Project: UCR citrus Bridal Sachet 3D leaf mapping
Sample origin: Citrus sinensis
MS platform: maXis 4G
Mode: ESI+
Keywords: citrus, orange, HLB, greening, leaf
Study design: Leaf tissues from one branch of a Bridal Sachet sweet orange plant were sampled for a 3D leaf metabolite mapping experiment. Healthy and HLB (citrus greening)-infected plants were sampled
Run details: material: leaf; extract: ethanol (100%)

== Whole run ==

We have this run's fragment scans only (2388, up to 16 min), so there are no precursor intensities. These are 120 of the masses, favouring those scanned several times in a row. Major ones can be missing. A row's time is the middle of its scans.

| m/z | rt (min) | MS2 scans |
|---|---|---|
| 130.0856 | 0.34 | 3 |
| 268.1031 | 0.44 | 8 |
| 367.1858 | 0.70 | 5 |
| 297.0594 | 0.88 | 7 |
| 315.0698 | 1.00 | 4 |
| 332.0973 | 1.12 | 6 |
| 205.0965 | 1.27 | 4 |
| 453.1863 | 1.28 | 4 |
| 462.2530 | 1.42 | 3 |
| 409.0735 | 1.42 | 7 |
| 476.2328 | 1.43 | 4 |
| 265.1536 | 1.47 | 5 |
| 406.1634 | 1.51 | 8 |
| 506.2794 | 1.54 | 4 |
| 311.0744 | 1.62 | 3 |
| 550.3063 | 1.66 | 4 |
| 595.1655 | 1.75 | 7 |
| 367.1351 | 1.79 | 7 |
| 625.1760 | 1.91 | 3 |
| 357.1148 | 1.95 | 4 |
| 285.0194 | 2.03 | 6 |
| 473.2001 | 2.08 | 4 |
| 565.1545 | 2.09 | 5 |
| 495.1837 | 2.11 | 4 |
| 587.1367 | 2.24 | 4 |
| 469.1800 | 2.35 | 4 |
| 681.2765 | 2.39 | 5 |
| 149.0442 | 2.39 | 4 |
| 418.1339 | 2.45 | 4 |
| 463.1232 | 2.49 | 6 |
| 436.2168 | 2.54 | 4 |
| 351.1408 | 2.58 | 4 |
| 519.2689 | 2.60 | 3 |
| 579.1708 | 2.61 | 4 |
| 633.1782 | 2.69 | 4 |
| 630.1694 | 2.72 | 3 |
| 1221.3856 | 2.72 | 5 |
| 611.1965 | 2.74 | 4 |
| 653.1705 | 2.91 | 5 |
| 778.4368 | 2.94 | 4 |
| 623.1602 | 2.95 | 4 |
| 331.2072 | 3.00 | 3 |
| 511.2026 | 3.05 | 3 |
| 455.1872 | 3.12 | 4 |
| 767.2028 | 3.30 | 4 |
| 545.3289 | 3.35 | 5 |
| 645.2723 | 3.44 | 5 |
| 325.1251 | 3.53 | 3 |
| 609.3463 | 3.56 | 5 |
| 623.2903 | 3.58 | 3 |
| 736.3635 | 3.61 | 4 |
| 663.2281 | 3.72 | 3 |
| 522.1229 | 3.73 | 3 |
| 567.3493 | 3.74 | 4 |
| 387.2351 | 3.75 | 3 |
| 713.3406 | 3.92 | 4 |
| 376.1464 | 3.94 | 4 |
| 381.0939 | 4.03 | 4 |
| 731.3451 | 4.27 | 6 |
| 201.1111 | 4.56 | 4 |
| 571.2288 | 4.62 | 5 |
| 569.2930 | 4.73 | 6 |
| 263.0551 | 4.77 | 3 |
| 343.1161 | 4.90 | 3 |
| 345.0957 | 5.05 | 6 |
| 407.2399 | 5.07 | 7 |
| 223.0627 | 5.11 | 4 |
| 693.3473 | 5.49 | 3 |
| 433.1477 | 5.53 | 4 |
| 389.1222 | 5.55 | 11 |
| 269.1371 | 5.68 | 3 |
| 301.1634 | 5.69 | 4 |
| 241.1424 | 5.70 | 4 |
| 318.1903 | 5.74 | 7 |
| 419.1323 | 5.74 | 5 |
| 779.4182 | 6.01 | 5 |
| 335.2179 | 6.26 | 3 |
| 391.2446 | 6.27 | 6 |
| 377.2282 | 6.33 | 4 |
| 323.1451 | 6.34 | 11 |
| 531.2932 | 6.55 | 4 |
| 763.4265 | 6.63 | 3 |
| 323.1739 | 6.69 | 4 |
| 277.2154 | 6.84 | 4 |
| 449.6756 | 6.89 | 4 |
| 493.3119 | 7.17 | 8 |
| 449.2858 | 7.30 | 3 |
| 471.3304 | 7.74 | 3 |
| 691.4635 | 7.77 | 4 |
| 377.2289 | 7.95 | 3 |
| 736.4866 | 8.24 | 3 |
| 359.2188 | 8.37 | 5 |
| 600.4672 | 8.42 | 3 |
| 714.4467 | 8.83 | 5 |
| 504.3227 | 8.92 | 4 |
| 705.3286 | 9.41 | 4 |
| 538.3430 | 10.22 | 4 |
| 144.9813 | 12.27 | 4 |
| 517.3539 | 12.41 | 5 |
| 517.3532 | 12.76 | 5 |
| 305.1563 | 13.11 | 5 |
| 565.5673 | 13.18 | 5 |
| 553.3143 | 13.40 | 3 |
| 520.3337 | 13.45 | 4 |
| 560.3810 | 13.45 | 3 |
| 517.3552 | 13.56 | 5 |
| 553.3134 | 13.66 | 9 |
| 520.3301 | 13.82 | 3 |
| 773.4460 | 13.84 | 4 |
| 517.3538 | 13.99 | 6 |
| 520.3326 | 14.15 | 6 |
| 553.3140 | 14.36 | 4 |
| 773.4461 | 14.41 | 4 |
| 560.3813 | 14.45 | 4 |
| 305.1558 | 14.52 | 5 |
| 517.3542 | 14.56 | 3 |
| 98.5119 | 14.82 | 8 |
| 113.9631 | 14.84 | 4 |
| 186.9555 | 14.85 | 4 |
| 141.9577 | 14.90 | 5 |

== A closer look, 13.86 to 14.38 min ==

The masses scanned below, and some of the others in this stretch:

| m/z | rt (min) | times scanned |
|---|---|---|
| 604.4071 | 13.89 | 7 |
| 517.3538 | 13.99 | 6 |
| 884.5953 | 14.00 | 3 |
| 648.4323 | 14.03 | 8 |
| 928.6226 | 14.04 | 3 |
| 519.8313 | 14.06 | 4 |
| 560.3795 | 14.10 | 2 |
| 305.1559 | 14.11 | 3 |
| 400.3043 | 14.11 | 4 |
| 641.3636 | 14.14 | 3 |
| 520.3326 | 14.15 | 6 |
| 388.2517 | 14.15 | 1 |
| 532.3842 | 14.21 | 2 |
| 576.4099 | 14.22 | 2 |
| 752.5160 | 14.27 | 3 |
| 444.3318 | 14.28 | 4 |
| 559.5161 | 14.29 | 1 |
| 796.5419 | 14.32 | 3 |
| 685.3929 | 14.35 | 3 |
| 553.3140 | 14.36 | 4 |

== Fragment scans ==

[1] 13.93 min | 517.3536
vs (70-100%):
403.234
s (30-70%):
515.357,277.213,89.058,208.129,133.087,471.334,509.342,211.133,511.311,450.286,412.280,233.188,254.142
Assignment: Tentative composition C28H51O8+. What was isolated is the M+2 isotope of that ion.

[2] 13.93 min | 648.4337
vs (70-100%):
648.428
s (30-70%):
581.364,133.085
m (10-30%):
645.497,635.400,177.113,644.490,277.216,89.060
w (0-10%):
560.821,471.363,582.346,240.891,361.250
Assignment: Tentative composition C33H62NO11+. The call may need more than this one scan.

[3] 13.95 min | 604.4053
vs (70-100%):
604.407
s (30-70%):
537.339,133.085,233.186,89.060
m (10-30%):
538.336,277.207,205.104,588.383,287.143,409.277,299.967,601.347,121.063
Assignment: Tentative composition C28H62NO10S+. The call may need more than this one scan.
Fragment ions: 89.060 C4H9O2+; 121.063 C8H9O+; 133.085 C6H13O3+; 409.277 C20H41O8+; 537.339 C27H53O8S+; 538.336 C26H52NO8S+; 604.407 precursor

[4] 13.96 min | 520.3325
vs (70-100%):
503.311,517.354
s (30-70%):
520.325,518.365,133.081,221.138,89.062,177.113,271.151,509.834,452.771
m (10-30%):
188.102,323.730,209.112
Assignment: Tentative composition C22H50NO12+.

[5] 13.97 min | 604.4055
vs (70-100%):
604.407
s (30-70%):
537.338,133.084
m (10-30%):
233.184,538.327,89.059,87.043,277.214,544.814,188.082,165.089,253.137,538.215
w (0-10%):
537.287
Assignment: Tentative composition C28H62NO10S+. The call may need more than this one scan.

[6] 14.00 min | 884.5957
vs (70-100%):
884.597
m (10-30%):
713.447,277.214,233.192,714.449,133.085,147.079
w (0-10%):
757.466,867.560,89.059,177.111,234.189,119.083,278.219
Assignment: Fragments with one fitting formula: 89.059 C4H9O2+. Possible markers: 89.059 (polyethylene glycol unit).

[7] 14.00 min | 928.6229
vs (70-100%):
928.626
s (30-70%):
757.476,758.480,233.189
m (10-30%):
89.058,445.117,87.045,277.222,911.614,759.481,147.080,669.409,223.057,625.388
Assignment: Fragments with one fitting formula: 89.058 C4H9O2+, 87.045 C4H7O2+. Possible markers: 89.058 (polyethylene glycol unit).

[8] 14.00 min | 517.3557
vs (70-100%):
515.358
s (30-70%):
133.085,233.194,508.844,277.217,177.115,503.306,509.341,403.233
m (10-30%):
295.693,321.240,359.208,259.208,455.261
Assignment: Tentative composition C28H51O8+. What was isolated is the M+2 isotope of that ion.

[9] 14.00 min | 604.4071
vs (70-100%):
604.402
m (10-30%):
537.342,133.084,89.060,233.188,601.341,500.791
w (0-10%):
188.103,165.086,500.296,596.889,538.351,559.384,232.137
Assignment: Tentative composition C28H62NO10S+. The call may need more than this one scan.
Fragment ions: 89.060 C4H9O2+; 133.084 C6H13O3+; 232.137 C11H22NO2S+; 233.188 C16H25O+; 537.342 C27H53O8S+; 604.402 precursor

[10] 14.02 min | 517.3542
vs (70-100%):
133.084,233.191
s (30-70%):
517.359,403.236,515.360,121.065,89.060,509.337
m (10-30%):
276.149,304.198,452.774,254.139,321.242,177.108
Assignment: Tentative composition C28H51O8+. What was isolated is the M+2 isotope of that ion.

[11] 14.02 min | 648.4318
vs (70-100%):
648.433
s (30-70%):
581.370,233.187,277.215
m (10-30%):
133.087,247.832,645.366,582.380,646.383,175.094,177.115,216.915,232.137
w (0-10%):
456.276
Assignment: Tentative composition C33H62NO11+. The call may need more than this one scan.
Fragment ions: 233.187 C16H25O+; 277.215 C18H29O2+; 456.276 C20H42NO10+; 581.370 C32H53O9+; 582.380 C28H56NO11+ loss of C5H6

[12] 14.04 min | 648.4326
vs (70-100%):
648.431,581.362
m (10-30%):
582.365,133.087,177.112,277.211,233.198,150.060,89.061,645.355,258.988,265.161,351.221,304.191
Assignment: Tentative composition C33H62NO11+. The call may need more than this one scan.

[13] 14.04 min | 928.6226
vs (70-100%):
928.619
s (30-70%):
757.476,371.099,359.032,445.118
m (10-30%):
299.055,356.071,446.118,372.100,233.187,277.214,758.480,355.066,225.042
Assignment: Unassigned.

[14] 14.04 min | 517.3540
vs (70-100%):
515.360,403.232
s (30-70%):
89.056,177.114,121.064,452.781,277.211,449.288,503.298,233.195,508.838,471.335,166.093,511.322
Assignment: Tentative composition C28H51O8+. What was isolated is the M+2 isotope of that ion.

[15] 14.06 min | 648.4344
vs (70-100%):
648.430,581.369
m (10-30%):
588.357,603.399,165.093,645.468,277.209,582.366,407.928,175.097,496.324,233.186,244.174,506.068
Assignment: Not annotated.

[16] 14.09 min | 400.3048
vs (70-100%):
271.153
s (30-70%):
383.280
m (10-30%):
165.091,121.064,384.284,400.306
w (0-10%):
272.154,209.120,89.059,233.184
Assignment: [M+NH4]+ of C22H38O5; best candidate, uncertain: Triton X-45(n=4), CC(C)(C)CC(C)(C)c1ccc(OCCOCCOCCOCCO)cc1. Class: Benzene and substituted derivatives.
Fragment ions: 121.064 C8H9O+; 165.091 C10H13O2+; 271.153 C14H23O5+; 383.280 C22H39O5+ loss of NH3; 400.306 precursor
Ranked candidates for C22H38O5 [M+NH4]+: 67% Triton X-45(n=4), CC(C)(C)CC(C)(C)c1ccc(OCCOCCOCCOCCO)cc1; 3% CCCCCC(C)(C)c1ccc(OCCOCCOCCOCCO)cc1; 30% none of these

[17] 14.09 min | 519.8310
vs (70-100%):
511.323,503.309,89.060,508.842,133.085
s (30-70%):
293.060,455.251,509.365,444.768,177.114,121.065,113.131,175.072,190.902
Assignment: Fragments with one fitting formula: 113.131 C8H17+, 89.060 C4H9O2+. Possible markers: 89.060 (polyethylene glycol unit).

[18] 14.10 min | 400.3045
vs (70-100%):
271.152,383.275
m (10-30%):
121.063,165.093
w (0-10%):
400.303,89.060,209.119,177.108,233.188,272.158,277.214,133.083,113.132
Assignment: [M+NH4]+ of C22H38O5; best candidate, uncertain: Triton X-45(n=4), CC(C)(C)CC(C)(C)c1ccc(OCCOCCOCCOCCO)cc1. Class: Benzene and substituted derivatives.
Fragment ions: 113.132 C8H17+; 121.063 C8H9O+; 271.152 C14H23O5+; 383.275 C22H39O5+ loss of NH3; 400.303 precursor
Ranked candidates for C22H38O5 [M+NH4]+: 67% Triton X-45(n=4), CC(C)(C)CC(C)(C)c1ccc(OCCOCCOCCOCCO)cc1; 3% CCCCCC(C)(C)c1ccc(OCCOCCOCCOCCO)cc1; 30% none of these

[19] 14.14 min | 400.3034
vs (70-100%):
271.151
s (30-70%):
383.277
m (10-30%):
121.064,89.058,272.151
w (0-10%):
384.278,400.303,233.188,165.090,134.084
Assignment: [M+NH4]+ of C22H38O5; best candidate, uncertain: Triton X-45(n=4), CC(C)(C)CC(C)(C)c1ccc(OCCOCCOCCOCCO)cc1. Class: Benzene and substituted derivatives.
Fragment ions: 121.064 C8H9O+; 165.090 C10H13O2+; 271.151 C14H23O5+; 383.277 C22H39O5+ loss of NH3; 400.303 precursor
Ranked candidates for C22H38O5 [M+NH4]+: 66% Triton X-45(n=4), CC(C)(C)CC(C)(C)c1ccc(OCCOCCOCCOCCO)cc1; 3% CCCCCC(C)(C)c1ccc(OCCOCCOCCOCCO)cc1; 31% none of these

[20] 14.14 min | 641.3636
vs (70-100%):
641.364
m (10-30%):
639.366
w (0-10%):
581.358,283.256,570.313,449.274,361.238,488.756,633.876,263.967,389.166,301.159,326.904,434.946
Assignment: Composition C32H58KO10+; not identified further. This ion alone may not settle the call.

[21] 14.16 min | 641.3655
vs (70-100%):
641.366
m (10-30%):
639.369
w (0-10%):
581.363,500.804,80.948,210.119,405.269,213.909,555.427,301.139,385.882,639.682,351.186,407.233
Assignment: Composition C32H58KO10+; not identified further. This ion alone may not settle the call.

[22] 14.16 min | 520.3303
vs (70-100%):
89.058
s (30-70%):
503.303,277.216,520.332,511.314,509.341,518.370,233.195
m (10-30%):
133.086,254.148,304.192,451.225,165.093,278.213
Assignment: Tentative composition C22H50NO12+. This scan alone may not settle the call.

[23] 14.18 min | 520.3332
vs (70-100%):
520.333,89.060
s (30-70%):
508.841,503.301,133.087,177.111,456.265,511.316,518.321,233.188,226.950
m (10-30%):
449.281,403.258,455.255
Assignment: Tentative composition C22H50NO12+.

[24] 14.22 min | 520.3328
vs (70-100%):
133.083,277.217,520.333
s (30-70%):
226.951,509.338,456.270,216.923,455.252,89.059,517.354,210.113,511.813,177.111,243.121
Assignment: Tentative composition C22H50NO12+. Some main peaks are unassigned, so the spectrum may be mixed.

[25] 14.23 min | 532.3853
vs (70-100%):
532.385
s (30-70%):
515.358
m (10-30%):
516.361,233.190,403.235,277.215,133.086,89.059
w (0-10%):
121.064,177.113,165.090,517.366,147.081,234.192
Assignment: [M+NH4]+ of C28H50O8, probably CC(C)(C)CC(C)(C)c1ccc(OCCOCCOCCOCCOCCOCCOCCO)cc1. Class: Benzene and substituted derivatives.
Fragment ions: 121.064 C8H9O+; 147.081 C10H11O+; 165.090 C10H13O2+; 233.190 C16H25O+; 277.215 C18H29O2+; 403.235 C20H35O8+; 515.358 C28H51O8+ loss of NH3; 532.385 precursor
Ranked candidates for C28H50O8 [M+NH4]+: 76% CC(C)(C)CC(C)(C)c1ccc(OCCOCCOCCOCCOCCOCCOCCO)cc1; 4% CCCCCC(C)(C)c1ccc(OCCOCCOCCOCCOCCOCCOCCO)cc1; 20% none of these

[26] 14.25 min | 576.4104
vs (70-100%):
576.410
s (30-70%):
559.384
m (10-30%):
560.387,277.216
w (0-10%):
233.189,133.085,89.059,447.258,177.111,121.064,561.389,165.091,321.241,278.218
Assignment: [M+NH4]+ of C30H54O9, probably Anapoe-X-114, CC(C)(C)CC(C)(C)c1ccc(OCCOCCOCCOCCOCCOCCOCCOCCO)cc1. Class: Benzene and substituted derivatives.
Fragment ions: 89.059 C4H9O2+; 121.064 C8H9O+; 133.085 C6H13O3+; 165.091 C10H13O2+; 177.111 C8H17O4+; 233.189 C16H25O+; 277.216 C18H29O2+; 447.258 C22H39O9+; 559.384 C30H55O9+ loss of NH3; 576.410 precursor
Ranked candidates for C30H54O9 [M+NH4]+: 75% Anapoe-X-114, CC(C)(C)CC(C)(C)c1ccc(OCCOCCOCCOCCOCCOCCOCCOCCO)cc1; 4% CCCCCCCCc1ccc(OCCOCCOCCOCCOCCOCCOCCOCCO)cc1; 21% none of these

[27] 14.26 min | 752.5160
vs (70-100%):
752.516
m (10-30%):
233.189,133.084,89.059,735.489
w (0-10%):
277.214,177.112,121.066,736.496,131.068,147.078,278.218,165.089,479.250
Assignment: Tentative composition C38H74NO13+.
Fragment ions: 89.059 C4H9O2+; 131.068 C6H11O3+; 133.084 C6H13O3+; 165.089 C10H13O2+; 177.112 C8H17O4+; 233.189 C16H25O+; 277.214 C18H29O2+; 479.250 C22H39O11+; 735.489 C38H71O13+ loss of NH3
Ranked candidates for C38H70O13 [M+NH4]+: 23% CC(C)(C)CC(C)(C)c1ccc(OCCOCCOCCOCCOCCOCCOCCOCCOCCOCCOCCOCCO)cc1; 8% CCCCCCCCc1ccc(OCCOCCOCCOCCOCCOCCOCCOCCOCCOCCOCCOCCO)cc1; 69% none of these

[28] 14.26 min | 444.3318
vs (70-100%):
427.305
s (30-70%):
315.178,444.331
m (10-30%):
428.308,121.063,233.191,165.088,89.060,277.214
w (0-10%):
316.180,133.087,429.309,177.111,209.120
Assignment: [M+NH4]+ of C24H42O6, probably CC(C)(C)CC(C)(C)c1ccc(OCCOCCOCCOCCOCCO)cc1. Class: Benzene and substituted derivatives.
Fragment ions: 121.063 C8H9O+; 233.191 C16H25O+; 315.178 C16H27O6+; 427.305 C24H43O6+ loss of NH3; 444.331 precursor
Ranked candidates for C24H42O6 [M+NH4]+: 75% CC(C)(C)CC(C)(C)c1ccc(OCCOCCOCCOCCOCCO)cc1; 5% CCCCCC(C)(C)c1ccc(OCCOCCOCCOCCOCCO)cc1; 20% none of these

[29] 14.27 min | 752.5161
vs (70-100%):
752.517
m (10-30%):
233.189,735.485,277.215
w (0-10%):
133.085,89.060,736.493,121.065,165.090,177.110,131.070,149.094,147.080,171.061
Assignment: Likely formula C38H70O13 ([M+NH4]+, ion C38H74NO13+).
Fragment ions: 89.060 C4H9O2+; 121.065 C8H9O+; 131.070 C6H11O3+; 133.085 C6H13O3+; 147.080 C10H11O+; 149.094 C10H13O+; 165.090 C10H13O2+; 177.110 C8H17O4+; 233.189 C16H25O+; 277.215 C18H29O2+; 735.485 C38H71O13+ loss of NH3; 752.517 precursor
Ranked candidates for C38H70O13 [M+NH4]+: 51% CC(C)(C)CC(C)(C)c1ccc(OCCOCCOCCOCCOCCOCCOCCOCCOCCOCCOCCOCCO)cc1; 15% CCCCCCCCc1ccc(OCCOCCOCCOCCOCCOCCOCCOCCOCCOCCOCCOCCO)cc1; 34% none of these

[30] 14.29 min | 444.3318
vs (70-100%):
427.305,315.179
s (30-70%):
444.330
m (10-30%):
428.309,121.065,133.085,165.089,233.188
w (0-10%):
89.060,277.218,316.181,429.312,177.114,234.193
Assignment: [M+NH4]+ of C24H42O6, probably CC(C)(C)CC(C)(C)c1ccc(OCCOCCOCCOCCOCCO)cc1.
Fragment ions: 121.065 C8H9O+; 165.089 C10H13O2+; 233.188 C16H25O+; 315.179 C16H27O6+; 427.305 C24H43O6+ loss of NH3; 444.330 precursor
Ranked candidates for C24H42O6 [M+NH4]+: 75% CC(C)(C)CC(C)(C)c1ccc(OCCOCCOCCOCCOCCO)cc1; 5% CCCCCC(C)(C)c1ccc(OCCOCCOCCOCCOCCO)cc1; 20% none of these

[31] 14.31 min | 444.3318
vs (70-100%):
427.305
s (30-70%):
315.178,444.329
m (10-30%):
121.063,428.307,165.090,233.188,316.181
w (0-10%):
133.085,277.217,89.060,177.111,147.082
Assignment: [M+NH4]+ of C24H42O6, probably CC(C)(C)CC(C)(C)c1ccc(OCCOCCOCCOCCOCCO)cc1. Class: Benzene and substituted derivatives.
Fragment ions: 121.063 C8H9O+; 165.090 C10H13O2+; 233.188 C16H25O+; 315.178 C16H27O6+; 427.305 C24H43O6+ loss of NH3; 444.329 precursor
Ranked candidates for C24H42O6 [M+NH4]+: 75% CC(C)(C)CC(C)(C)c1ccc(OCCOCCOCCOCCOCCO)cc1; 5% CCCCCC(C)(C)c1ccc(OCCOCCOCCOCCOCCO)cc1; 20% none of these

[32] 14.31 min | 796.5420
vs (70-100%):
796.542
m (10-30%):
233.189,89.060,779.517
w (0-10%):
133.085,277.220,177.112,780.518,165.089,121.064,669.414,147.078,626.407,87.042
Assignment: [M+NH4]+ of C40H74O14; a weak lead is Triton X-100.13, CC(C)(C)CC(C)(C)c1ccc(OCCOCCOCCOCCOCCOCCOCCOCCOCCOCCOCCOCCOCCO)cc1 or something close to it.
Fragment ions: 87.042 C4H7O2+; 89.060 C4H9O2+; 121.064 C8H9O+; 133.085 C6H13O3+; 177.112 C8H17O4+; 233.189 C16H25O+; 626.407 C30H60NO12+; 779.517 C40H75O14+ loss of NH3; 796.542 precursor
Ranked candidates for C40H74O14 [M+NH4]+: 50% Triton X-100.13, CC(C)(C)CC(C)(C)c1ccc(OCCOCCOCCOCCOCCOCCOCCOCCOCCOCCOCCOCCOCCO)cc1; 11% CCCCCCCCc1ccc(OCCOCCOCCOCCOCCOCCOCCOCCOCCOCCOCCOCCOCCO)cc1; 39% none of these

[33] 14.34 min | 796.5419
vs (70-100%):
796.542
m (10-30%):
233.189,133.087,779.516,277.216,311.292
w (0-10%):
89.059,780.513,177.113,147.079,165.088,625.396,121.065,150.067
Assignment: Tentative composition C40H78NO14+.
Fragment ions: 89.059 C4H9O2+; 121.065 C8H9O+; 133.087 C6H13O3+; 147.079 C10H11O+; 177.113 C8H17O4+; 233.189 C16H25O+; 277.216 C18H29O2+; 311.292 C20H39O2+; 779.516 C40H75O14+ loss of NH3; 780.513 C39H74NO14+ loss of CH4; 796.542 precursor

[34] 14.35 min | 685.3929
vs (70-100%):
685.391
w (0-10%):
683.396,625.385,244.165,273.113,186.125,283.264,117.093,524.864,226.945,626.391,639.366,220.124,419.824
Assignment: Composition C34H62KO11+; not identified further. This ion alone may not settle the call.

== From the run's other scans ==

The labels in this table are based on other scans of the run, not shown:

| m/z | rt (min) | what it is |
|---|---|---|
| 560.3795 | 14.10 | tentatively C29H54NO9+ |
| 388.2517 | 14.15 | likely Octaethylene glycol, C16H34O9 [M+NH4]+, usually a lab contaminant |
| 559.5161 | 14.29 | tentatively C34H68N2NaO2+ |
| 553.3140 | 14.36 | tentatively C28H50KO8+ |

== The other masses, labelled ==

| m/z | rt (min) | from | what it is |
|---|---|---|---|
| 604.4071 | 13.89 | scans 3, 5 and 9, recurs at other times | tentatively C28H62NO10S+ (perhaps background, or a peak's tail) |
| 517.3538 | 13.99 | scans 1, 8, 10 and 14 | perhaps an isotope peak of C28H51O8+ |
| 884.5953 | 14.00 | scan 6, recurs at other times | unknown (perhaps background, or a peak's tail) |
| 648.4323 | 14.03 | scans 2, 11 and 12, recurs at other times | tentatively C33H62NO11+ (perhaps background, or a peak's tail) |
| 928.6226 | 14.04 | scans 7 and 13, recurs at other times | unknown (perhaps background, or a peak's tail) |
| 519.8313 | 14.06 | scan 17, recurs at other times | unknown (perhaps background, or a peak's tail) |
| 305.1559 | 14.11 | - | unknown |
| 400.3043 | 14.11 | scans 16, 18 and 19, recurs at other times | tentatively Triton X-45(n=4), C22H38O5 [M+NH4]+, usually a lab contaminant (perhaps background, or a peak's tail) |
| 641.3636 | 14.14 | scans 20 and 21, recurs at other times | probably C32H58KO10+ (perhaps background, or a peak's tail) |
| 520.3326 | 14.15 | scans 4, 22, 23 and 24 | tentatively C22H50NO12+ |
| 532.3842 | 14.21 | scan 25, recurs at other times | likely CC(C)(C)CC(C)(C)c1ccc(OCCOCCOCCOCCOCCOCCOCCO)cc1, C28H50O8 [M+NH4]+, usually a lab contaminant (perhaps background, or a peak's tail) |
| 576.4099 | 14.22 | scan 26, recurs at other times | likely Anapoe-X-114, C30H54O9 [M+NH4]+, usually a lab contaminant (perhaps background, or a peak's tail) |
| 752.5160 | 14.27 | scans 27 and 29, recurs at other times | probably C38H70O13 [M+NH4]+ (perhaps background, or a peak's tail) |
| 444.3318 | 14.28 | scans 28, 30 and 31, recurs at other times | likely CC(C)(C)CC(C)(C)c1ccc(OCCOCCOCCOCCOCCO)cc1, C24H42O6 [M+NH4]+, usually a lab contaminant (perhaps background, or a peak's tail) |
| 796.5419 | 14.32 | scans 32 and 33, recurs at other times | tentatively Triton X-100.13 or an isomer, C40H74O14 [M+NH4]+, usually a lab contaminant (perhaps background, or a peak's tail) |
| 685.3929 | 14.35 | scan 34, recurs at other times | probably C34H62KO11+ (perhaps background, or a peak's tail) |